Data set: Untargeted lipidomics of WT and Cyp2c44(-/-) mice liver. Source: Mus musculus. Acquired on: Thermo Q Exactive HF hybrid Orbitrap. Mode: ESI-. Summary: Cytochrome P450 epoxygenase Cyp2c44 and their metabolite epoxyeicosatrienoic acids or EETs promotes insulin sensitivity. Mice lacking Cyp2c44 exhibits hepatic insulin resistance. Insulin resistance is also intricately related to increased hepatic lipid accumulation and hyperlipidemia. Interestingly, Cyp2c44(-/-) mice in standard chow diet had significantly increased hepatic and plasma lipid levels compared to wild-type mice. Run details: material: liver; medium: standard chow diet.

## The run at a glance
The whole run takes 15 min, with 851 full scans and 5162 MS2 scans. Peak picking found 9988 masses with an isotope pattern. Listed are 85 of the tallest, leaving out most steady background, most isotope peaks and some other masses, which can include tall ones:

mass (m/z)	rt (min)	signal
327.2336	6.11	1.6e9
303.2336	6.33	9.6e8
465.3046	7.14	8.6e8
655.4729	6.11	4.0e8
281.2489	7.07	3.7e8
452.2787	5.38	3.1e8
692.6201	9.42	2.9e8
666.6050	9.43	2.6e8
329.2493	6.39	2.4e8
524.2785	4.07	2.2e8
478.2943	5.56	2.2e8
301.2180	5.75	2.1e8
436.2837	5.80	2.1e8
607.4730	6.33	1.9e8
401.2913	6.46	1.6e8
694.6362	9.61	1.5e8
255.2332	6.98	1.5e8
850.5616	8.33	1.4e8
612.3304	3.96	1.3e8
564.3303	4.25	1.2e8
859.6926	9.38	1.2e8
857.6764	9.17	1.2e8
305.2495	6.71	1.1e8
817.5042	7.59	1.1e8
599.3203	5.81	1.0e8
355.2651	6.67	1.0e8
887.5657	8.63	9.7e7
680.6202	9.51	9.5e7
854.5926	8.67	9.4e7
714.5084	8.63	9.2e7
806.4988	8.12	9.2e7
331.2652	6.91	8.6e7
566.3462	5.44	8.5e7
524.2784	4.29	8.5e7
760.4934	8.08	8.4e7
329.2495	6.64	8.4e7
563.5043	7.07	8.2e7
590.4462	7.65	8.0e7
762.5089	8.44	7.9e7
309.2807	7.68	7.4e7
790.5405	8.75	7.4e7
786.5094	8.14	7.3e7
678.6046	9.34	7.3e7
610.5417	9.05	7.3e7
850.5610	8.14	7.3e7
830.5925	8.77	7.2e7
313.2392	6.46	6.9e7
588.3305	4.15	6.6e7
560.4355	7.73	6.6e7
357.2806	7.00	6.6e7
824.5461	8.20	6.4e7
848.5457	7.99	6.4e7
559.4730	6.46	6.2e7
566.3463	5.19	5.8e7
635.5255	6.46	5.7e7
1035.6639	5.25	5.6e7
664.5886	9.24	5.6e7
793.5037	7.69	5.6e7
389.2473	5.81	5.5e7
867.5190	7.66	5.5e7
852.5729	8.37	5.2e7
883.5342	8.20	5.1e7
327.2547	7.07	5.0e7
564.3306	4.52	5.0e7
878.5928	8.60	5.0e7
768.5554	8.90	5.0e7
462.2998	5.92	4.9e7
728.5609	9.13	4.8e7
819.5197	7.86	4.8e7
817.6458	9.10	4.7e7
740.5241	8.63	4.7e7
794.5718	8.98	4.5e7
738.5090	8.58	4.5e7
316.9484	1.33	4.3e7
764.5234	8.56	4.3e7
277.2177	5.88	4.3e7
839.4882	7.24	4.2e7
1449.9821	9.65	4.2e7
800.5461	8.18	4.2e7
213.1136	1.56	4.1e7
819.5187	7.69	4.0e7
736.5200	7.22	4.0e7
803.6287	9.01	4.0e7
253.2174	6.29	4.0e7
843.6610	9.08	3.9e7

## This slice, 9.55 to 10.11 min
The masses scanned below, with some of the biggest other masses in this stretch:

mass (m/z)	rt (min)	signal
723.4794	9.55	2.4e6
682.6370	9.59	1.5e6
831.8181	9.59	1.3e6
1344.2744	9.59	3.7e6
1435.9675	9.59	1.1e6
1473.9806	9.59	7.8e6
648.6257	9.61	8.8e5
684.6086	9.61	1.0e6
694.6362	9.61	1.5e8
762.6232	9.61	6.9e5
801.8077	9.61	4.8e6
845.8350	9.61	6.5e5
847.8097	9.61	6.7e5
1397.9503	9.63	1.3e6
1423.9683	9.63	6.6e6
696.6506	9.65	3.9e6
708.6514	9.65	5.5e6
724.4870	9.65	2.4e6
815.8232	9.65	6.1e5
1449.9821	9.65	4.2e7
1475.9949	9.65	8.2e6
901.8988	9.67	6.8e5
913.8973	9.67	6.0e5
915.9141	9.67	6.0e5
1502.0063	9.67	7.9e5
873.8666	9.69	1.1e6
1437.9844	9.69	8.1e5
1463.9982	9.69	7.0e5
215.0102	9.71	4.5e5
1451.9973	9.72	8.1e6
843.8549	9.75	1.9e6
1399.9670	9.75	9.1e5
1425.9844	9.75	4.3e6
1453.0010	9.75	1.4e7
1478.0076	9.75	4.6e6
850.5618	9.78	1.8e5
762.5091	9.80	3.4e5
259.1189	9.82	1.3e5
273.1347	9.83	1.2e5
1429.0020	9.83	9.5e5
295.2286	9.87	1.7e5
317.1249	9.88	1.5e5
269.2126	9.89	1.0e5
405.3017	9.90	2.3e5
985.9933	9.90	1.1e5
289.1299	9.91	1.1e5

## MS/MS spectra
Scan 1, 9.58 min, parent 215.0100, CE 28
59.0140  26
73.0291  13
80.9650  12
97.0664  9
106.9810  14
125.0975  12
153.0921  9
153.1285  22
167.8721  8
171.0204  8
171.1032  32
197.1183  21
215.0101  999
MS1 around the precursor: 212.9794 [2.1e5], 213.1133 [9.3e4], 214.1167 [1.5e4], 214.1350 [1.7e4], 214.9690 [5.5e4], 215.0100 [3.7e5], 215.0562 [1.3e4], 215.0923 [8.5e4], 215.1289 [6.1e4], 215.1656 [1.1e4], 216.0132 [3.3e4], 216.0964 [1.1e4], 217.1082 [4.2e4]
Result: Mass differences fit CO2 to 171.0204. Small ions: 73.0291 C3H5O2-, 59.0140 C2H3O2-.

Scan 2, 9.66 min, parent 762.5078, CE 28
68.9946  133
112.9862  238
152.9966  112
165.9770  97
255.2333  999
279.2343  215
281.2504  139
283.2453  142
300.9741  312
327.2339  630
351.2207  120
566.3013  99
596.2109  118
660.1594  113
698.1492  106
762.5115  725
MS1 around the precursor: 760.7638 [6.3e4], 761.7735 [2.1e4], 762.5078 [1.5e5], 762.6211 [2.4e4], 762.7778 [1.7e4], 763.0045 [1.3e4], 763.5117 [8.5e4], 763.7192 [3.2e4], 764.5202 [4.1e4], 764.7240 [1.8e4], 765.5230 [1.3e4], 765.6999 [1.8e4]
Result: C43H73NO8P-; most likely C43H74NO8P as [M-H]-. No structure assigned. Confidence 0.93. Class: Glycerophospholipids.
Peak formulas, by exact mass: 152.9966 = C3H6O5P- | 255.2333 = C16H31O2- | 279.2343 = C18H31O2- | 327.2339 = C22H31O2- | 351.2207 = C23H29NO2-• | 762.5115 = C43H73NO8P- (precursor)

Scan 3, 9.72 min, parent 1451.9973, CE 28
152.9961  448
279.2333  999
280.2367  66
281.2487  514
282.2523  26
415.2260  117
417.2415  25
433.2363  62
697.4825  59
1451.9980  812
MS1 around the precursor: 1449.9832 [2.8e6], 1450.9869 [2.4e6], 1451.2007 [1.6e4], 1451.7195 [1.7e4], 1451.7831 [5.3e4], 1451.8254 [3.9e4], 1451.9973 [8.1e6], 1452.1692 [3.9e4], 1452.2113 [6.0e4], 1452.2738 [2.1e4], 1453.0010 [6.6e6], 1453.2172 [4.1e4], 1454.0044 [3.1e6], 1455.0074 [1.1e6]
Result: Ion formula probably C81H145O17P2-. Confidence 0.66.
Peak formulas, by exact mass: 152.9961 = C3H6O5P- | 279.2333 = C18H31O2- | 281.2487 = C18H33O2- | 415.2260 = C21H36O6P- | 433.2363 = C21H38O7P- | 1451.9980 = C81H145O17P2- (precursor)

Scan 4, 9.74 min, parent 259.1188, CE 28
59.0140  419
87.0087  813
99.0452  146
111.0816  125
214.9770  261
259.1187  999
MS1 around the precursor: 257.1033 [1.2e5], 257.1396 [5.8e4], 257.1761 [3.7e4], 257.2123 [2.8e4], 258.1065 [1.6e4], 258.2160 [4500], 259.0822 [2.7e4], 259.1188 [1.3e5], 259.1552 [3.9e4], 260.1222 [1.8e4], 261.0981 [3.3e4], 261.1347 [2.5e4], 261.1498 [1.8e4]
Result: Composition C12H19O6-; not identified further. Confidence 0.99.
Peak formulas, by exact mass: 59.0140 = C2H3O2- | 87.0087 = C3H3O3- | 99.0452 = C5H7O2- | 111.0816 = C7H11O- | 259.1187 = C12H19O6- (precursor)

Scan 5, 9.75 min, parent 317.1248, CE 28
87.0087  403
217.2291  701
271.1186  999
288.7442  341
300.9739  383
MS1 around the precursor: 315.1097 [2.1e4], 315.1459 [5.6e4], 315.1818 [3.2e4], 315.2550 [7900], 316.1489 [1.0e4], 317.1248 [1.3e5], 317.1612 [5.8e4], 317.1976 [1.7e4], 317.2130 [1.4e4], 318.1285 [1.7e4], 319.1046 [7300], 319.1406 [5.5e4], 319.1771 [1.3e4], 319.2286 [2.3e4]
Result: Composition C14H21O8-; not identified further.

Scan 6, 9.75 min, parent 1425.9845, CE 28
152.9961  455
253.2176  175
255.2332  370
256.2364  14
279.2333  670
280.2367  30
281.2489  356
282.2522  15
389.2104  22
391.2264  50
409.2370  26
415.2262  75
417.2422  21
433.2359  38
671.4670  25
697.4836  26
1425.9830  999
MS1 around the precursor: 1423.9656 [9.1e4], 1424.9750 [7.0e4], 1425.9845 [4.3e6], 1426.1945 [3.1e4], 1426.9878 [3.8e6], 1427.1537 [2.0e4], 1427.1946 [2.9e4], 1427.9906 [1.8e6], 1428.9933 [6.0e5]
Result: Ion formula probably C79H143O17P2-. Confidence 0.69. Class: Glycerophospholipids.
Peak formulas, by exact mass: 152.9961 = C3H6O5P- | 253.2176 = C16H29O2- | 255.2332 = C16H31O2- | 279.2333 = C18H31O2- | 281.2489 = C18H33O2- | 391.2264 = C19H36O6P- | 415.2262 = C21H36O6P- | 433.2359 = C21H38O7P- | 1425.9830 = C79H143O17P2- (precursor)

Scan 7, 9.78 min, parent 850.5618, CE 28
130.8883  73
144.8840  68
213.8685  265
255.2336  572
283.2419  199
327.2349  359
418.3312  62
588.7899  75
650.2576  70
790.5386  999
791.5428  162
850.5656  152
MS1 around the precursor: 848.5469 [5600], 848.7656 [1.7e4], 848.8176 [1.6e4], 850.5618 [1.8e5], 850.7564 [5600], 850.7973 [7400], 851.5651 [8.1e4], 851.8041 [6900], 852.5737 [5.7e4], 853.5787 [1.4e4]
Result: The fragments point to phosphatidylcholine: PC 16:0_22:6, C46H80NO8P, [M+HCOO]-.
Peak formulas, by exact mass: 255.2336 = C16H31O2- | 790.5386 = C45H77NO8P- | 850.5656 = C47H81NO10P- (precursor)

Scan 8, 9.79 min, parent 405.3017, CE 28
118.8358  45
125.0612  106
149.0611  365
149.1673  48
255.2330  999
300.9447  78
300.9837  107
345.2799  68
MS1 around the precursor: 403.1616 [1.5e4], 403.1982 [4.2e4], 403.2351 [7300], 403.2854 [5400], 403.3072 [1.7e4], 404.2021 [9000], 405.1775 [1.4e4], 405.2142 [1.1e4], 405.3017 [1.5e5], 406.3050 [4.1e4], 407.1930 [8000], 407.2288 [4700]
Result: Composition C25H41O4-; not identified further. Confidence 0.99.
Peak formulas, by exact mass: 125.0612 = C7H9O2- | 149.0611 = C9H9O2- | 255.2330 = C16H31O2- | 345.2799 = C23H37O2-

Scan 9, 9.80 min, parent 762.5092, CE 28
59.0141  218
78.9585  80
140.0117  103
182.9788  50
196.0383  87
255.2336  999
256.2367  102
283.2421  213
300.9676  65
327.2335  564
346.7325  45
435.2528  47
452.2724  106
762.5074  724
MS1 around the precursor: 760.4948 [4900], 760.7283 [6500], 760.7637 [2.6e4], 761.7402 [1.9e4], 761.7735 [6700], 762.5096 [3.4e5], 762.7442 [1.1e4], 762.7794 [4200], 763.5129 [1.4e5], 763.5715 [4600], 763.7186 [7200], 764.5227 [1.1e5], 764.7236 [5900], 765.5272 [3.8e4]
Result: phosphatidylethanolamine; PE 16:0_22:6; C43H74NO8P; [M-H]-.
Peak formulas, by exact mass: 59.0141 = C2H3O2- | 78.9585 = O3P- | 140.0117 = C2H7NO4P- | 196.0383 = C5H11NO5P- | 255.2336 = C16H31O2- | 327.2335 = C22H31O2- | 435.2528 = C21H40O7P- | 762.5074 = C43H73NO8P- (precursor)

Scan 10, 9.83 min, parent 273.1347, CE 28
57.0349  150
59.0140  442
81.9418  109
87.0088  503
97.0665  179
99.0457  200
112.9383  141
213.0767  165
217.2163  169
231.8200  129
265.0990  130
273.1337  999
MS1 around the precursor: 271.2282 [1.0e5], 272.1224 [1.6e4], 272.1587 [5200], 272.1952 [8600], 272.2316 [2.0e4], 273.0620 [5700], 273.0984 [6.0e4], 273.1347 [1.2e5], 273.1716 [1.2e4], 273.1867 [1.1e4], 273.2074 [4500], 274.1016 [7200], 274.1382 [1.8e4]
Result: Composition C13H21O6-; not identified further. Confidence 0.98.
Peak formulas, by exact mass: 57.0349 = C3H5O- | 59.0140 = C2H3O2- | 87.0088 = C3H3O3- | 97.0665 = C6H9O- | 99.0457 = C5H7O2- | 213.0767 = C10H13O5- | 273.1337 = C13H21O6- (precursor)

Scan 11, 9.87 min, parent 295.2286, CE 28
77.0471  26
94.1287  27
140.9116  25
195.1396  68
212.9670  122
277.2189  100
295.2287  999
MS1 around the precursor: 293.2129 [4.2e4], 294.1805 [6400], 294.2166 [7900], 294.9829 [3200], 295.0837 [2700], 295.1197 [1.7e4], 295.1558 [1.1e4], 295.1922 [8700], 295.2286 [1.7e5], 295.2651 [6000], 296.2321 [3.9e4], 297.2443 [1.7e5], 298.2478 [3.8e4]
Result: Composition C18H31O3-; not identified further.

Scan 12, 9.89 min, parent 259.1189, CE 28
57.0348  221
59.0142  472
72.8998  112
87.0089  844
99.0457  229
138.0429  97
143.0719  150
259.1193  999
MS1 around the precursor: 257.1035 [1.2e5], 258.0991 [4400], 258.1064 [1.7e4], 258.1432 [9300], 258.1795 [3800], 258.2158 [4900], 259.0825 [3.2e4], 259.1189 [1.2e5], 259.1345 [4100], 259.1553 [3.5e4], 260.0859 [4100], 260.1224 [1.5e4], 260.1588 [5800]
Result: Composition C12H19O6-; not identified further. Confidence 1.00.
Peak formulas, by exact mass: 57.0348 = C3H5O- | 59.0142 = C2H3O2- | 87.0089 = C3H3O3- | 99.0457 = C5H7O2- | 143.0719 = C7H11O3- | 259.1193 = C12H19O6- (precursor)

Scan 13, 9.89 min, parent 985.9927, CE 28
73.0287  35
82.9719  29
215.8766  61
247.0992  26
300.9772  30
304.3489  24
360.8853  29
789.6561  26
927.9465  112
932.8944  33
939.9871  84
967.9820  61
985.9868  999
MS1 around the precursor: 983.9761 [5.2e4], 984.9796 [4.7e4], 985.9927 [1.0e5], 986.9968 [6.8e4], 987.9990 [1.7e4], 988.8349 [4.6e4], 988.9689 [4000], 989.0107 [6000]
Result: Mass differences fit H2O to 967.9820, CH2O2 to 939.9871.

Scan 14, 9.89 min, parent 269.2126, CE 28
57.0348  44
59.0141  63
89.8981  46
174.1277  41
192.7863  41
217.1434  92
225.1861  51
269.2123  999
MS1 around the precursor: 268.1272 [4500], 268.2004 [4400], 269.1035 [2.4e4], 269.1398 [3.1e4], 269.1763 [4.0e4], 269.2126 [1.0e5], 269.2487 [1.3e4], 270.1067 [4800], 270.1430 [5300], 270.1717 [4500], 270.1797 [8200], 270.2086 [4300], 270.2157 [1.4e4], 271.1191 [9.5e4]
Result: Ion formula probably C16H29O3-. The spectrum may be mixed.

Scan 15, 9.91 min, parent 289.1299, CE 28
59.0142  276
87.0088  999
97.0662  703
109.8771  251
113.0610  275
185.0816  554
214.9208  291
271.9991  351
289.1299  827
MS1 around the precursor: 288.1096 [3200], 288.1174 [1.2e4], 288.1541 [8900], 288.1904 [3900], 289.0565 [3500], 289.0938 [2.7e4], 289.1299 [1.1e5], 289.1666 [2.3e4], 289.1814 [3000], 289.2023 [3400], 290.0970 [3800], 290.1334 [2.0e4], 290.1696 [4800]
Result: Composition C13H21O7-; not identified further. Confidence 0.97.
Peak formulas, by exact mass: 59.0142 = C2H3O2- | 87.0088 = C3H3O3- | 97.0662 = C6H9O- | 113.0610 = C6H9O2- | 185.0816 = C9H13O4- | 289.1299 = C13H21O7- (precursor)

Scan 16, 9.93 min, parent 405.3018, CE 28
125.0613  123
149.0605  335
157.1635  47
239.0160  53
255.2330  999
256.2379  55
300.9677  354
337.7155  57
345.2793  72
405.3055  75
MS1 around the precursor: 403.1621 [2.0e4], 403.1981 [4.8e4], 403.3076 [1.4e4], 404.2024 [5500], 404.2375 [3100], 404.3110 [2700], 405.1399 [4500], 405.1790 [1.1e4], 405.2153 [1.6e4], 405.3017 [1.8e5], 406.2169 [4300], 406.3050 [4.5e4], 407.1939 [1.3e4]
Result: Composition C25H41O4-; not identified further. Confidence 0.99.
Peak formulas, by exact mass: 125.0613 = C7H9O2- | 149.0605 = C9H9O2- | 255.2330 = C16H31O2- | 345.2793 = C23H37O2- | 405.3055 = C25H41O4- (precursor)

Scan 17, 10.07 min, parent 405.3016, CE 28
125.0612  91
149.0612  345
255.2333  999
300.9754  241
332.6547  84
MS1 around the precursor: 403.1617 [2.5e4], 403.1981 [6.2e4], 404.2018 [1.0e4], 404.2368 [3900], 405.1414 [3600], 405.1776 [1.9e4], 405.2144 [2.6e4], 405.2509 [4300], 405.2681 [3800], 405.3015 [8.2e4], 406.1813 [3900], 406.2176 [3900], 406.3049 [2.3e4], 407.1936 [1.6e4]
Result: Composition C25H41O4-; not identified further. Confidence 0.99.
Peak formulas, by exact mass: 125.0612 = C7H9O2- | 149.0612 = C9H9O2- | 255.2333 = C16H31O2-

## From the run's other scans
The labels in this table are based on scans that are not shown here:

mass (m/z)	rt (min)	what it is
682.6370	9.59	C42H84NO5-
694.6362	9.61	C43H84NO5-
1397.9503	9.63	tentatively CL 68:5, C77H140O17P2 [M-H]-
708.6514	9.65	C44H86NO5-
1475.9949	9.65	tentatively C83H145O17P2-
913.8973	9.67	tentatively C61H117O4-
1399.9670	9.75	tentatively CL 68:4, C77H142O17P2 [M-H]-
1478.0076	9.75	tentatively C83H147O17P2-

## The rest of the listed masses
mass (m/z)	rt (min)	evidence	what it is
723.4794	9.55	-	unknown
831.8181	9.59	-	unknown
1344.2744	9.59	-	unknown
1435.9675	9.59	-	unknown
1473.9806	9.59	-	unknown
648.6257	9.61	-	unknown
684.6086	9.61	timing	probably [M+Cl]- of the molecule that gives 694.6362 (C42H83NO3)
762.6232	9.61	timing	probably [M+HCOO+HCOONa]- of the molecule that gives 694.6362 (C42H83NO3)
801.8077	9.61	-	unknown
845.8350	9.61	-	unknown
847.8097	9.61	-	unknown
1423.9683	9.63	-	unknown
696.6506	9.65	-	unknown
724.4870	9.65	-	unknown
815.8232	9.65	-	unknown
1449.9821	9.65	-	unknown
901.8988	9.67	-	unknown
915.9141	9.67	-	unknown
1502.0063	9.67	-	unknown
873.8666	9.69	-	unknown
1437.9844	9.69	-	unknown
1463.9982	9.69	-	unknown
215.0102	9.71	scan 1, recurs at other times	unknown (perhaps background, or a peak's tail)
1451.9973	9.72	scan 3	tentatively C81H145O17P2-
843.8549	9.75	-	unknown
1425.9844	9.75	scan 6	tentatively C79H143O17P2-
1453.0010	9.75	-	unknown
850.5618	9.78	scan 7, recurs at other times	PC 16:0_22:6, C46H80NO8P [M+HCOO]- (perhaps background, or a peak's tail)
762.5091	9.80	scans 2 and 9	PE 16:0_22:6, C43H74NO8P [M-H]-
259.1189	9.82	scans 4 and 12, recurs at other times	C12H19O6- (perhaps background, or a peak's tail)
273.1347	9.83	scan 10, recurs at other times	C13H21O6- (perhaps background, or a peak's tail)
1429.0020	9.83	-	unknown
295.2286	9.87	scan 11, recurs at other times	probably C18H31O3- (perhaps background, or a peak's tail)
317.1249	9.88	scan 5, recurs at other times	probably C14H21O8- (perhaps background, or a peak's tail)
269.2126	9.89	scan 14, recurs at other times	tentatively C16H29O3- (the spectrum may be mixed) (perhaps background, or a peak's tail)
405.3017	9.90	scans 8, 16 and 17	C25H41O4-
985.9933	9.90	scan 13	unknown
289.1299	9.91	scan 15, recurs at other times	C13H21O7- (perhaps background, or a peak's tail)

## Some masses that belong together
- At 9.61 min, 3 masses probably come from one molecule, C42H83NO3: 694.6362 [M+HCOO]-, 684.6086 [M+Cl]- and 762.6232 [M+HCOO+HCOONa]-.